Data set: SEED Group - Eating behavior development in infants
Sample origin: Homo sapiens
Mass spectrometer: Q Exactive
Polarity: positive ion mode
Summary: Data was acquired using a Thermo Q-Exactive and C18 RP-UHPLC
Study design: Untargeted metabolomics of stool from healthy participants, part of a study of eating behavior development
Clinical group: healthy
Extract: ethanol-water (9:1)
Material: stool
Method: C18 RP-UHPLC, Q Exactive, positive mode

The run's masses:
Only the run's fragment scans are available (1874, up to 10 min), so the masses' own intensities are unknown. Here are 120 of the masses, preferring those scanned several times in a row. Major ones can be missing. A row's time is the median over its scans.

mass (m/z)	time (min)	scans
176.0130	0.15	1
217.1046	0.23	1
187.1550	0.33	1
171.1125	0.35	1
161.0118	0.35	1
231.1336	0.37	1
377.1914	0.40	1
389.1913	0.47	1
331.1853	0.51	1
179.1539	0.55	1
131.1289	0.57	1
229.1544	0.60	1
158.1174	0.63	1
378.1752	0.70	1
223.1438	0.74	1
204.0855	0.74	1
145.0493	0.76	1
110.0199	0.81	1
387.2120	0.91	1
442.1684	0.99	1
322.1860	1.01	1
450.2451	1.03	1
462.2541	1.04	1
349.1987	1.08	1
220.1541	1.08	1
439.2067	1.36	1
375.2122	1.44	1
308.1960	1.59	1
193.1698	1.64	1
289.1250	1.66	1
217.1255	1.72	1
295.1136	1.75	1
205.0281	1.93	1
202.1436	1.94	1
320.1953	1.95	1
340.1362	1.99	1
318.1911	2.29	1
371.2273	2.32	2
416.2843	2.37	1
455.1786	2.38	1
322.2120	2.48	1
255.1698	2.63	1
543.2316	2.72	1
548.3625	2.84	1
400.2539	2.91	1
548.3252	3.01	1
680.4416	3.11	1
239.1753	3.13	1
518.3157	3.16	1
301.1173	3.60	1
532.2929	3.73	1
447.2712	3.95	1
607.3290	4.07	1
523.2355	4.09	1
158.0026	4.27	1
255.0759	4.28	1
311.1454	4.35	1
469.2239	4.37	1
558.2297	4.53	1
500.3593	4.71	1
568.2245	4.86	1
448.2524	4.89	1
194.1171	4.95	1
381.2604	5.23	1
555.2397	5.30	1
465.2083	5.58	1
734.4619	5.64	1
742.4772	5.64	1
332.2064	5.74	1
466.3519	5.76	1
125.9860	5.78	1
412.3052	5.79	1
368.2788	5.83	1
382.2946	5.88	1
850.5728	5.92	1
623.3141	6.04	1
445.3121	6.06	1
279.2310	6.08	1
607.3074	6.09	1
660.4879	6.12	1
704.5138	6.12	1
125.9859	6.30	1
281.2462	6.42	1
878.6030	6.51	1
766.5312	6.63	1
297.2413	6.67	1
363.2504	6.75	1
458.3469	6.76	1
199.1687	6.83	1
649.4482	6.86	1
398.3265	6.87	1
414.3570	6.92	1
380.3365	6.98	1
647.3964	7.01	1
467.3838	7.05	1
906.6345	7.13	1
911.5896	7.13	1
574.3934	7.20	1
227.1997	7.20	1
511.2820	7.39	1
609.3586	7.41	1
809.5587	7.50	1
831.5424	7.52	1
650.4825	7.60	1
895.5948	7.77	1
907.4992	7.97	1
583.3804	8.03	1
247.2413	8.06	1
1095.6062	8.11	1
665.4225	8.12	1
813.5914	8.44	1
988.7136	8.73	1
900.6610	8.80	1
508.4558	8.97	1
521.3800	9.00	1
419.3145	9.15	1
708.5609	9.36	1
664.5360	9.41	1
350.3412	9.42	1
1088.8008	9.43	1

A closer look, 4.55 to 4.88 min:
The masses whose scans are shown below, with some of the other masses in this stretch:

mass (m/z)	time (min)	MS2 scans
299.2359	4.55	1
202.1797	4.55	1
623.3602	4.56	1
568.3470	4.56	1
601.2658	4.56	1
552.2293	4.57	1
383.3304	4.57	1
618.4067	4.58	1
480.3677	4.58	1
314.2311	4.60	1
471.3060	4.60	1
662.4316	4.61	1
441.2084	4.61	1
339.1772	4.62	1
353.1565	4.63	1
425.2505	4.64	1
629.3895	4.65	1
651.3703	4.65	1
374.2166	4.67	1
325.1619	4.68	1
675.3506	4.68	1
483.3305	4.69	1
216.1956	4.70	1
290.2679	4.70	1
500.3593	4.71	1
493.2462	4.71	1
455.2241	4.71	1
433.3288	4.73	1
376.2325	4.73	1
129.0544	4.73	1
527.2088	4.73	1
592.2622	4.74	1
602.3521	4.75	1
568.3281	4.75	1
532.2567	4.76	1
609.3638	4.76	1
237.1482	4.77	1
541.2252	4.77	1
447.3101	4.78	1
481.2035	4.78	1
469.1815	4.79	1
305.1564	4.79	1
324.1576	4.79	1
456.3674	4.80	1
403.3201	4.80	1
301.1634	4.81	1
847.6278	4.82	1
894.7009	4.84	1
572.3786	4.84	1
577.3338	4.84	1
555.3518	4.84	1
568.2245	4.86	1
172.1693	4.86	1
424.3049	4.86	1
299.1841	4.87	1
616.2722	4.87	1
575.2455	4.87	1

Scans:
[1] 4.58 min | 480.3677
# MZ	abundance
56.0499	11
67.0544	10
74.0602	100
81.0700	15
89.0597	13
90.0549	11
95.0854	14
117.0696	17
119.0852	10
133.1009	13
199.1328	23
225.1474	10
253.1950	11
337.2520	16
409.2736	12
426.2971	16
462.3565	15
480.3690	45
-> Likely formula C28H49NO5 ([M+H]+, ion C28H50NO5+).
Annotated peaks: 480.3690 precursor; 462.3565 C28H48NO4+ loss of H2O; 253.1950 C19H25+; 225.1474 C13H21O3+; 199.1328 C11H19O3+; 119.0852 C9H11+; 117.0696 C9H9+; 95.0854 C7H11+; 90.0549 C3H8NO2+; 81.0700 C6H9+; 74.0602 C3H8NO+; 67.0544 C5H7+; 56.0499 C3H6N+

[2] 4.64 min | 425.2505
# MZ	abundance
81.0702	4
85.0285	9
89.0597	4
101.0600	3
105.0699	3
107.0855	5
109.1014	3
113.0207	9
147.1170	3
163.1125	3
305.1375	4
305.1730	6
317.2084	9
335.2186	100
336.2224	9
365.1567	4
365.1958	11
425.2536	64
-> Likely formula C21H38O7 ([M+Na]+, ion C21H38NaO7+).
Annotated peaks: 425.2536 precursor; 335.2186 C18H32NaO4+ loss of C3H6O3; 317.2084 C18H30NaO3+; 113.0207 C3H6NaO3+; 107.0855 C8H11+; 89.0597 C4H9O2+; 85.0285 C4H5O2+

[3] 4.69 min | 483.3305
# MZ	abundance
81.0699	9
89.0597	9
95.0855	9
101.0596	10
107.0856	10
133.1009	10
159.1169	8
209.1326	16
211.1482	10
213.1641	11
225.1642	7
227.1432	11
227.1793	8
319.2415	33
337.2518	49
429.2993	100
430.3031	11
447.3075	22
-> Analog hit: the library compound | CCC(O)COC(=O)CCC(C)C1CCC2C3C(O)CC4CC(O)CCC4(C)C3CC(O)C12C | [M+H]+ | delta +1.9793 | +O -CH2. Likely C27H46O7, observed as [M+H]+. The scaffold is a hypothesis.
Annotated peaks: 447.3075 C27H43O5+ loss of 2 H2O; 429.2993 C27H41O4+ loss of 3 H2O; 337.2518 C24H33O+; 319.2415 C24H31+; 227.1793 C17H23+; 227.1432 C16H19O+; 225.1642 C17H21+; 213.1641 C16H21+; 211.1482 C16H19+; 209.1326 C16H17+; 159.1169 C12H15+; 107.0856 C8H11+; 101.0596 C5H9O2+; 95.0855 C7H11+

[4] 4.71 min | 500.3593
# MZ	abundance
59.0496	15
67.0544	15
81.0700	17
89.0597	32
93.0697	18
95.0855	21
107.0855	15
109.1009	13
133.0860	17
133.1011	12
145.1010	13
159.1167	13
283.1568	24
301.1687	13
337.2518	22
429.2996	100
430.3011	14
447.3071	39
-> Comes out with scan 3, and together they fit one molecule, C27H46O7, as [M+H]+ there and [M+NH4]+ here. That would make the ion C27H50NO7+.
Annotated peaks: 429.2996 C27H41O4+; 337.2518 C24H33O+; 159.1167 C12H15+; 145.1010 C11H13+; 109.1009 C8H13+; 107.0855 C8H11+; 95.0855 C7H11+; 93.0697 C7H9+; 81.0700 C6H9+; 67.0544 C5H7+; 59.0496 C3H7O+

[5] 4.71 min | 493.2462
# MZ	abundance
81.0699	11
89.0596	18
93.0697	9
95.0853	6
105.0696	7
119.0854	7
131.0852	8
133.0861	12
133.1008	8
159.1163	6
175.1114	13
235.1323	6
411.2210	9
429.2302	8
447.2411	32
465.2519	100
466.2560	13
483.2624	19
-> Ion formula probably C24H37N4O5S+.
Annotated peaks: 465.2519 C23H37N4O4S+ loss of CO; 447.2411 C23H35N4O3S+ loss of CH2O2; 429.2302 C23H33N4O2S+ loss of CH2O2 + H2O; 235.1323 C14H19O3+; 175.1114 C12H15O+; 159.1163 C12H15+; 131.0852 C10H11+; 119.0854 C9H11+; 105.0696 C8H9+; 95.0853 C7H11+; 93.0697 C7H9+; 81.0699 C6H9+

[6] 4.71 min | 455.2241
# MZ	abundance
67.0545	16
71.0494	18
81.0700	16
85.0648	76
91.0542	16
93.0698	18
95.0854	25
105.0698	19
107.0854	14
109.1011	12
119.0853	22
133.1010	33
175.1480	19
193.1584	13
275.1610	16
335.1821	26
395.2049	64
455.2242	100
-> Likely formula C21H36O9 ([M+Na]+, ion C21H36NaO9+).
Annotated peaks: 455.2242 precursor; 335.1821 C17H28NaO5+; 275.1610 C15H24NaO3+; 193.1584 C13H21O+; 175.1480 C13H19+; 119.0853 C9H11+; 109.1011 C8H13+; 107.0854 C8H11+; 105.0698 C8H9+; 95.0854 C7H11+; 93.0698 C7H9+; 91.0542 C7H7+; 85.0648 C5H9O+; 81.0700 C6H9+; 71.0494 C4H7O+; 67.0545 C5H7+

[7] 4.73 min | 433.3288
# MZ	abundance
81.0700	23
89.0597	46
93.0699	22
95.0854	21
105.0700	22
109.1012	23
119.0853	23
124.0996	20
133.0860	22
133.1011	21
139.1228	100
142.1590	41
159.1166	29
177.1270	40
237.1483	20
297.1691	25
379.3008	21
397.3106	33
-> Ion formula probably C27H45O4+. Possibly formed in the source.
Annotated peaks: 397.3106 C27H41O2+ loss of 2 H2O; 379.3008 C27H39O+ loss of 3 H2O; 237.1483 C14H21O3+; 177.1270 C12H17O+; 159.1166 C12H15+; 119.0853 C9H11+; 109.1012 C8H13+; 105.0700 C8H9+; 95.0854 C7H11+; 93.0699 C7H9+; 81.0700 C6H9+

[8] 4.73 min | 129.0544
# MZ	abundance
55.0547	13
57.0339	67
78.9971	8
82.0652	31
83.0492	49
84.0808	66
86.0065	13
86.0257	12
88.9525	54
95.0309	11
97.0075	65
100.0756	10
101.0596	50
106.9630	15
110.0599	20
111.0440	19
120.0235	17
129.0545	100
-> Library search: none. No confident formula. Neutral losses: H2O to 111.0440, CO to 101.0596, CH2O2 to 83.0492, C2H2O3 to 55.0547. Low-mass fragments fit 57.0339 C3H5O+, 55.0547 C4H7+.

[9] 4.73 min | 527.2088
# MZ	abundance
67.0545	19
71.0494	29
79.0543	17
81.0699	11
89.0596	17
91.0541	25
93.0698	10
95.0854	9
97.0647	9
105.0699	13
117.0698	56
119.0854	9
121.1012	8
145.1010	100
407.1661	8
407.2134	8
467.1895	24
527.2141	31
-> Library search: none. Candidate ion formulas, none certain: C29H37O5P2+, score 0.22; C29H35O7S+, score 0.11. Neutral losses: C2H4O2 to 467.1895. Low-mass fragments fit 145.1010 C11H13+, 121.1012 C9H13+, 119.0854 C9H11+, 117.0698 C9H9+, 105.0699 C8H9+, 95.0854 C7H11+, 93.0698 C7H9+, 91.0541 C7H7+, 89.0596 C4H9O2+, 81.0699 C6H9+, 79.0543 C6H7+, 71.0494 C4H7O+, 67.0545 C5H7+. Commonly read as 91.0541 (benzyl or tropylium), 89.0596 (polyethylene glycol unit), though other structures fit.

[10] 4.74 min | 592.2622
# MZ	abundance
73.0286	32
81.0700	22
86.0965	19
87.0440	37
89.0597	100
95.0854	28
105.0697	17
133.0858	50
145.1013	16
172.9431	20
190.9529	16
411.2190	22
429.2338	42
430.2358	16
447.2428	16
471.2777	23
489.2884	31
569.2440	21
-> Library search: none. No confident formula. Low-mass fragments fit 145.1013 C11H13+, 105.0697 C8H9+, 95.0854 C7H11+, 89.0597 C4H9O2+, 87.0440 C4H7O2+, 86.0965 C5H12N+, 81.0700 C6H9+, 73.0286 C3H5O2+. Commonly read as 89.0597 (polyethylene glycol unit), 86.0965 (leucine or isoleucine immonium), though other structures fit.

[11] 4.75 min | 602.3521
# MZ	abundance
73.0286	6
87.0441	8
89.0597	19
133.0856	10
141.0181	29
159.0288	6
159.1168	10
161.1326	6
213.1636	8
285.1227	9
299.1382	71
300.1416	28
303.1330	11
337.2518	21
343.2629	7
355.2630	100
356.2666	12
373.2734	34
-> Likely formula C30H48O11 ([M+NH4]+, ion C30H52NO11+).

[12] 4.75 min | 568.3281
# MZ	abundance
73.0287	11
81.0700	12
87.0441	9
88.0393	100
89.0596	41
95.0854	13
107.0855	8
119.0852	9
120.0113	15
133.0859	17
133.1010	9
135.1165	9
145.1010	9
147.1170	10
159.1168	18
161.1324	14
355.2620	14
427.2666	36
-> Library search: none. Candidate ion formulas, none certain: C30H50NO7S+, score 0.43; C26H50NO12+, score 0.31; C33H46NO7+, score 0.26. Low-mass fragments fit 161.1324 C12H17+, 159.1168 C12H15+, 147.1170 C11H15+, 145.1010 C11H13+, 135.1165 C10H15+, 119.0852 C9H11+, 107.0855 C8H11+, 95.0854 C7H11+, 89.0596 C4H9O2+, 88.0393 C3H6NO2+, 87.0441 C4H7O2+, 81.0700 C6H9+, 73.0287 C3H5O2+. Commonly read as 89.0596 (polyethylene glycol unit), though other structures fit.

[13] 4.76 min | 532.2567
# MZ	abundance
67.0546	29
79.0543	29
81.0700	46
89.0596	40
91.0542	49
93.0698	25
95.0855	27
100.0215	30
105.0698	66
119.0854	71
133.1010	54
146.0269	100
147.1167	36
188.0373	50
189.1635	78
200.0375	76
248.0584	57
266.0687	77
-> Ion formula probably C25H42NO9S+.
Annotated peaks: 266.0687 C9H16NO6S+; 248.0584 C9H14NO5S+; 200.0375 C8H10NO3S+; 189.1635 C14H21+; 188.0373 C7H10NO3S+; 147.1167 C11H15+; 146.0269 C5H8NO2S+; 119.0854 C9H11+; 105.0698 C8H9+; 100.0215 C4H6NS+; 95.0855 C7H11+; 93.0698 C7H9+; 91.0542 C7H7+; 89.0596 C4H9O2+; 81.0700 C6H9+; 79.0543 C6H7+; 67.0546 C5H7+

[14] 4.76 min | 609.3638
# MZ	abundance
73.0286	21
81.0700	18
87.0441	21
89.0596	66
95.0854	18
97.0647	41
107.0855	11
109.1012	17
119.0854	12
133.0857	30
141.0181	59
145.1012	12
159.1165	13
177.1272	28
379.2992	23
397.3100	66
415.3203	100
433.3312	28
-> Likely formula C33H52O10 ([M+H]+, ion C33H53O10+).
Annotated peaks: 433.3312 C27H45O4+; 415.3203 C27H43O3+; 397.3100 C27H41O2+; 379.2992 C27H39O+; 177.1272 C12H17O+; 159.1165 C12H15+; 145.1012 C11H13+; 141.0181 C6H5O4+; 119.0854 C9H11+; 109.1012 C8H13+; 107.0855 C8H11+; 97.0647 C6H9O+; 95.0854 C7H11+; 89.0596 C4H9O2+; 87.0441 C4H7O2+; 81.0700 C6H9+; 73.0286 C3H5O2+

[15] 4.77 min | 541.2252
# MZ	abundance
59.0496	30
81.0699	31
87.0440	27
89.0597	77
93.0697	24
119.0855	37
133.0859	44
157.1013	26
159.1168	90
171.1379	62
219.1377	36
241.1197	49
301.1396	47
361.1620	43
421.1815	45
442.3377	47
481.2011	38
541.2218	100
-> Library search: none. No confident formula. Neutral losses: C6H12O6 to 361.1620. Low-mass fragments fit 159.1168 C12H15+, 157.1013 C12H13+, 119.0855 C9H11+, 93.0697 C7H9+, 89.0597 C4H9O2+, 87.0440 C4H7O2+, 81.0699 C6H9+, 59.0496 C3H7O+. Commonly read as 89.0597 (polyethylene glycol unit), though other structures fit.

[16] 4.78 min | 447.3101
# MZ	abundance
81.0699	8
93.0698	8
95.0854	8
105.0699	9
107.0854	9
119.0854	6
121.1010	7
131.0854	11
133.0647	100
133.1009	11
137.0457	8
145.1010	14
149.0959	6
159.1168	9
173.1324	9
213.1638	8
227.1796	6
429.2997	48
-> Ion formula probably C27H43O5+.
Annotated peaks: 429.2997 C27H41O4+ loss of H2O; 227.1796 C17H23+; 213.1638 C16H21+; 173.1324 C13H17+; 159.1168 C12H15+; 149.0959 C10H13O+; 145.1010 C11H13+; 133.0647 C9H9O+; 131.0854 C10H11+; 121.1010 C9H13+; 119.0854 C9H11+; 107.0854 C8H11+; 105.0699 C8H9+; 95.0854 C7H11+; 93.0698 C7H9+; 81.0699 C6H9+

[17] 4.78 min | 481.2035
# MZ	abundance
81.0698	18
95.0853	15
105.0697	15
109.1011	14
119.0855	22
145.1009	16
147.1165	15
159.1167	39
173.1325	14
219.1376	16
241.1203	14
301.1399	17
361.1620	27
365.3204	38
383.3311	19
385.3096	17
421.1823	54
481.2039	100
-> Likely formula C22H34O10 ([M+Na]+, ion C22H34NaO10+).
Annotated peaks: 481.2039 precursor; 421.1823 C20H30NaO8+ loss of C2H4O2; 301.1399 C16H22NaO4+; 241.1203 C14H18NaO2+; 219.1376 C14H19O2+; 173.1325 C13H17+; 159.1167 C12H15+; 147.1165 C11H15+; 145.1009 C11H13+; 119.0855 C9H11+; 109.1011 C8H13+; 105.0697 C8H9+; 95.0853 C7H11+; 81.0698 C6H9+

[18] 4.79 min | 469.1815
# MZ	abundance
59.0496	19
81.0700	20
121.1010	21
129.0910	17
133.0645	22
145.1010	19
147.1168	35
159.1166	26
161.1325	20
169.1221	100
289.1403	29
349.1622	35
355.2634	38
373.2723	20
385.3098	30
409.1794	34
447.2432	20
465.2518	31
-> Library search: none. No confident formula. Low-mass fragments fit 161.1325 C12H17+, 159.1166 C12H15+, 147.1168 C11H15+, 145.1010 C11H13+, 121.1010 C9H13+, 81.0700 C6H9+, 59.0496 C3H7O+.

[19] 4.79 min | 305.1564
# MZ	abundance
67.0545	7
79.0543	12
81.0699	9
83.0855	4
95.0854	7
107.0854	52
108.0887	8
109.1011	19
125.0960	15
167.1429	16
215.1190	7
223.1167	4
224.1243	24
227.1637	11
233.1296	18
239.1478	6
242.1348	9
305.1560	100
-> Likely Hexaethylene glycol, OCCOCCOCCOCCOCCOCCO (C12H26O7, [M+Na]+). Another ion of the same compound would help confirm this.
Annotated peaks: 305.1560 precursor; 239.1478 C10H23O6+ (piece *OCCOCCOCCOCCOCCO); 223.1167 C9H19O6+ loss of C3H7NaO; 167.1429 C11H19O+; 125.0960 C8H13O+; 109.1011 C8H13+; 107.0854 C8H11+; 95.0854 C7H11+; 83.0855 C6H11+; 81.0699 C6H9+; 79.0543 C6H7+; 67.0545 C5H7+

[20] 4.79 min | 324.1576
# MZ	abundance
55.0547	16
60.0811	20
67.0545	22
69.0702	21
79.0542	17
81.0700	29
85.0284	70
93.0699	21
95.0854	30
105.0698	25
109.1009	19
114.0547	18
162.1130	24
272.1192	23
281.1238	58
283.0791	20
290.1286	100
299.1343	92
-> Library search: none. No confident formula. Low-mass fragments fit 162.1130 C7H16NO3+, 114.0547 C5H8NO2+, 109.1009 C8H13+, 105.0698 C8H9+, 95.0854 C7H11+, 93.0699 C7H9+, 85.0284 C4H5O2+, 81.0700 C6H9+, 79.0542 C6H7+, 69.0702 C5H9+, 67.0545 C5H7+, 60.0811 C3H10N+, 55.0547 C4H7+. Commonly read as 85.0284 (the acylcarnitine marker), though other structures fit.

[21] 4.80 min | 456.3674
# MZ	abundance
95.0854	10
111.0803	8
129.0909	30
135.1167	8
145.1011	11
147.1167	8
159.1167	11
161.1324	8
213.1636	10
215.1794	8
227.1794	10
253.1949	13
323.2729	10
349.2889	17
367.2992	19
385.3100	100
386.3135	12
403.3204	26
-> [M+NH4]+ of C26H46O5; a weak lead is CC(O)C(O)CCC(C)C1CCC2C3C(O)CC4CC(O)CCC4(C)C3CC(O)C12C or something close to it. Class: Steroids and steroid derivatives.
Ranked candidates for C26H46O5 [M+NH4]+: CC(O)C(O)CCC(C)C1CCC2C3C(O)CC4CC(O)CCC4(C)C3CC(O)C12C, p=0.22; CC(CCC(O)CCO)C1CCC2C3C(O)CC4CC(O)CCC4(C)C3CC(O)C12C, p=0.13; not listed, p=0.65
Annotated peaks: 403.3204 C26H43O3+ loss of 2 H2O + NH3; 385.3100 C26H41O2+; 367.2992 C26H39O+; 323.2729 C24H35+; 227.1794 C17H23+; 215.1794 C16H23+; 213.1636 C16H21+; 161.1324 C12H17+; 159.1167 C12H15+; 147.1167 C11H15+; 145.1011 C11H13+; 135.1167 C10H15+; 129.0909 C7H13O2+; 111.0803 C7H11O+; 95.0854 C7H11+

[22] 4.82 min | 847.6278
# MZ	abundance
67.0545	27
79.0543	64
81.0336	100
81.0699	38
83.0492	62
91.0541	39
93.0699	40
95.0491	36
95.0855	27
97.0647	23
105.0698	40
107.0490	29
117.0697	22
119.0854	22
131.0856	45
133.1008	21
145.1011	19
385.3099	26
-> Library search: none. No confident formula. Low-mass fragments fit 145.1011 C11H13+, 131.0856 C10H11+, 119.0854 C9H11+, 117.0697 C9H9+, 105.0698 C8H9+, 95.0855 C7H11+, 93.0699 C7H9+, 91.0541 C7H7+, 81.0699 C6H9+, 81.0336 C5H5O+, 79.0543 C6H7+, 67.0545 C5H7+. Commonly read as 91.0541 (benzyl or tropylium), though other structures fit.

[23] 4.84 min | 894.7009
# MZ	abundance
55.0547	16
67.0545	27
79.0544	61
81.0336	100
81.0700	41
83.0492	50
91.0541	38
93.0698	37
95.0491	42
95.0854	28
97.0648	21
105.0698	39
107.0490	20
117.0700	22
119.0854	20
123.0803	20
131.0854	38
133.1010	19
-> Likely formula C26H46O5 ([2M+NH4]+, ion C52H96NO10+). Another ion of the same compound would help confirm this.
Annotated peaks: 131.0854 C10H11+; 123.0803 C8H11O+; 119.0854 C9H11+; 117.0700 C9H9+; 107.0490 C7H7O+; 105.0698 C8H9+; 97.0648 C6H9O+; 95.0854 C7H11+; 95.0491 C6H7O+; 93.0698 C7H9+; 91.0541 C7H7+; 83.0492 C5H7O+; 81.0700 C6H9+; 81.0336 C5H5O+; 79.0544 C6H7+; 67.0545 C5H7+; 55.0547 C4H7+

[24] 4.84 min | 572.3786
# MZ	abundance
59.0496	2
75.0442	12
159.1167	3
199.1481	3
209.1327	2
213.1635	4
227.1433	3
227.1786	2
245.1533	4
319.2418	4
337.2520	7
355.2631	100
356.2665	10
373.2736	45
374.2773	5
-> Likely formula C30H50O9 ([M+NH4]+, ion C30H54NO9+). Much of the strong signal is not assigned to this ion.

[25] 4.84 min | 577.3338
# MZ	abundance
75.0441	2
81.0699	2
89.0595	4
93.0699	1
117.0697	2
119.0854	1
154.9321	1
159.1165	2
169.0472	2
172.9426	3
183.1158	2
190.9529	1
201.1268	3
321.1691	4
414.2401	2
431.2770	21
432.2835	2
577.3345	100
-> Elutes with scan 24, and the two masses fit one molecule, C30H50O9, as [M+NH4]+ there and [M+Na]+ here. That would make the ion C30H50NaO9+.
Annotated peaks: 577.3345 precursor; 431.2770 C24H40NaO5+; 321.1691 C18H25O5+; 201.1268 C14H17O+; 183.1158 C14H15+; 169.0472 C6H10NaO4+; 159.1165 C12H15+; 119.0854 C9H11+; 117.0697 C9H9+; 93.0699 C7H9+; 89.0595 C4H9O2+; 81.0699 C6H9+; 75.0441 C3H7O2+

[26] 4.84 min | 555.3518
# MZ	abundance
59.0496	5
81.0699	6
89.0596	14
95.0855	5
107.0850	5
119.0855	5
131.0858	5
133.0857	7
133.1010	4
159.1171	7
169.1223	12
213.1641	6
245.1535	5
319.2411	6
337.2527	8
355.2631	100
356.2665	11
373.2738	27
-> Elutes with scan 24, and the two masses fit one molecule, C30H50O9, as [M+NH4]+ there and [M+H]+ here. So this ion is probably C30H51O9+.

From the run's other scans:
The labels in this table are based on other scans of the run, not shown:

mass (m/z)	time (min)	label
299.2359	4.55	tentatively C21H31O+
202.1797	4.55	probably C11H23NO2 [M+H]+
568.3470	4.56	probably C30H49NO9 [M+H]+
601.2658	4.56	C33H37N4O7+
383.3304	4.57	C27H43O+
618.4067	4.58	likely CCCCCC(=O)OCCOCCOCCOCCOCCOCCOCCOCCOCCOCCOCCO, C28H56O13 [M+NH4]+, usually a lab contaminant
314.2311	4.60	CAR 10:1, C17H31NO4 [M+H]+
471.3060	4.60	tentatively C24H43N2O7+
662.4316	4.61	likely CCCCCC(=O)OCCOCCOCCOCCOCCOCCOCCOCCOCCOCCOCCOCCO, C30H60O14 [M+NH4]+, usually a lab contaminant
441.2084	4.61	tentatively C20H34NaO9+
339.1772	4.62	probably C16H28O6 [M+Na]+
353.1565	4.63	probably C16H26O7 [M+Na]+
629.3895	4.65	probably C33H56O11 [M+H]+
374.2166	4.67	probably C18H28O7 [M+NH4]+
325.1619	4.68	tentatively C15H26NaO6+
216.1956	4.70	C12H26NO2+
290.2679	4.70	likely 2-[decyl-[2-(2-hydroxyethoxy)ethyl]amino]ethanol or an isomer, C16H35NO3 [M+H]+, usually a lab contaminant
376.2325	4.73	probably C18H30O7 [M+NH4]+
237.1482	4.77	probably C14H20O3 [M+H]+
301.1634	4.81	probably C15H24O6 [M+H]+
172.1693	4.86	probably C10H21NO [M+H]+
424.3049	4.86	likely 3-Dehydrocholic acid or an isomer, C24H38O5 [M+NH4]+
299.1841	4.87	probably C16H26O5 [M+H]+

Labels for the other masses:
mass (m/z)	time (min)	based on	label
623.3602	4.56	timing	probably [M+Na]+ of the molecule that gives 618.4067 (likely CCCCCC(=O)OCCOCCOCCOCCOCCOCCOCCOCCOCCOCCOCCO), usually a lab contaminant
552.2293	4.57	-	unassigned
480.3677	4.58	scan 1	probably C28H49NO5 [M+H]+
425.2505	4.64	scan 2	probably C21H38O7 [M+Na]+
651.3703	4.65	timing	probably [M+Na]+ of the molecule that gives 629.3895 (C33H56O11)
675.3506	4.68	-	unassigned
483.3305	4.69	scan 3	probably C27H46O7 [M+H]+
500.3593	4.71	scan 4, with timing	probably [M+NH4]+ of the molecule that gives 483.3305 (C27H46O7)
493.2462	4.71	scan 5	tentatively C24H37N4O5S+
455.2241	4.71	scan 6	probably C21H36O9 [M+Na]+
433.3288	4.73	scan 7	tentatively C27H45O4+
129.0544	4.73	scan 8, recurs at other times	unassigned (perhaps background, or a peak's tail)
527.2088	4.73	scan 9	unassigned
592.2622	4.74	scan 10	unassigned
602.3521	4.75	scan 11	probably C30H48O11 [M+NH4]+
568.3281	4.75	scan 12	unassigned
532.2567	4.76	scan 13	tentatively C25H42NO9S+
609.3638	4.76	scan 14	probably C33H52O10 [M+H]+
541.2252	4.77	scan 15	unassigned
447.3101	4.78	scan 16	tentatively C27H43O5+
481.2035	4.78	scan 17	probably C22H34O10 [M+Na]+
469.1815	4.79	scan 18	unassigned
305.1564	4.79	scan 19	likely Hexaethylene glycol, C12H26O7 [M+Na]+, usually a lab contaminant
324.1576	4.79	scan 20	unassigned
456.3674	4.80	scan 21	tentatively CC(O)C(O)CCC(C)C1CCC2C3C(O)CC4CC(O)CCC4(C)C3CC(O)C12C or an isomer, C26H46O5 [M+NH4]+
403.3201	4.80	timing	probably [M+H-2H2O]+ of the molecule that gives 456.3674 (C26H46O5)
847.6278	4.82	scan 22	unassigned
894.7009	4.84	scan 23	probably C26H46O5 [2M+NH4]+
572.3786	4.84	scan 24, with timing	probably [M+NH4]+ of the molecule that gives 555.3518 (C30H50O9)
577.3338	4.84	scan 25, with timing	probably [M+Na]+ of the molecule that gives 555.3518 (C30H50O9)
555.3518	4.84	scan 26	probably C30H50O9 [M+H]+ (the spectrum may be mixed)
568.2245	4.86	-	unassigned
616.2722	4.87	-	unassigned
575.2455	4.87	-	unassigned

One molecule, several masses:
- At 4.58 min, 2 masses probably come from one molecule, likely CCCCCC(=O)OCCOCCOCCOCCOCCOCCOCCOCCOCCOCCOCCO (C28H56O13), usually a lab contaminant: 618.4067 [M+NH4]+ and 623.3602 [M+Na]+.
- At 4.65 min, 2 masses probably come from one molecule, C33H56O11: 629.3895 [M+H]+ and 651.3703 [M+Na]+.
- At 4.69 min, 2 masses probably come from one molecule, C27H46O7: 483.3305 [M+H]+ and 500.3593 [M+NH4]+.
- At 4.80 min, 2 masses probably come from one molecule, tentatively CC(O)C(O)CCC(C)C1CCC2C3C(O)CC4CC(O)CCC4(C)C3CC(O)C12C or an isomer (C26H46O5): 456.3674 [M+NH4]+ and 403.3201 [M+H-2H2O]+.
- At 4.84 min, 3 masses probably come from one molecule, C30H50O9: 555.3518 [M+H]+, 577.3338 [M+Na]+ and 572.3786 [M+NH4]+.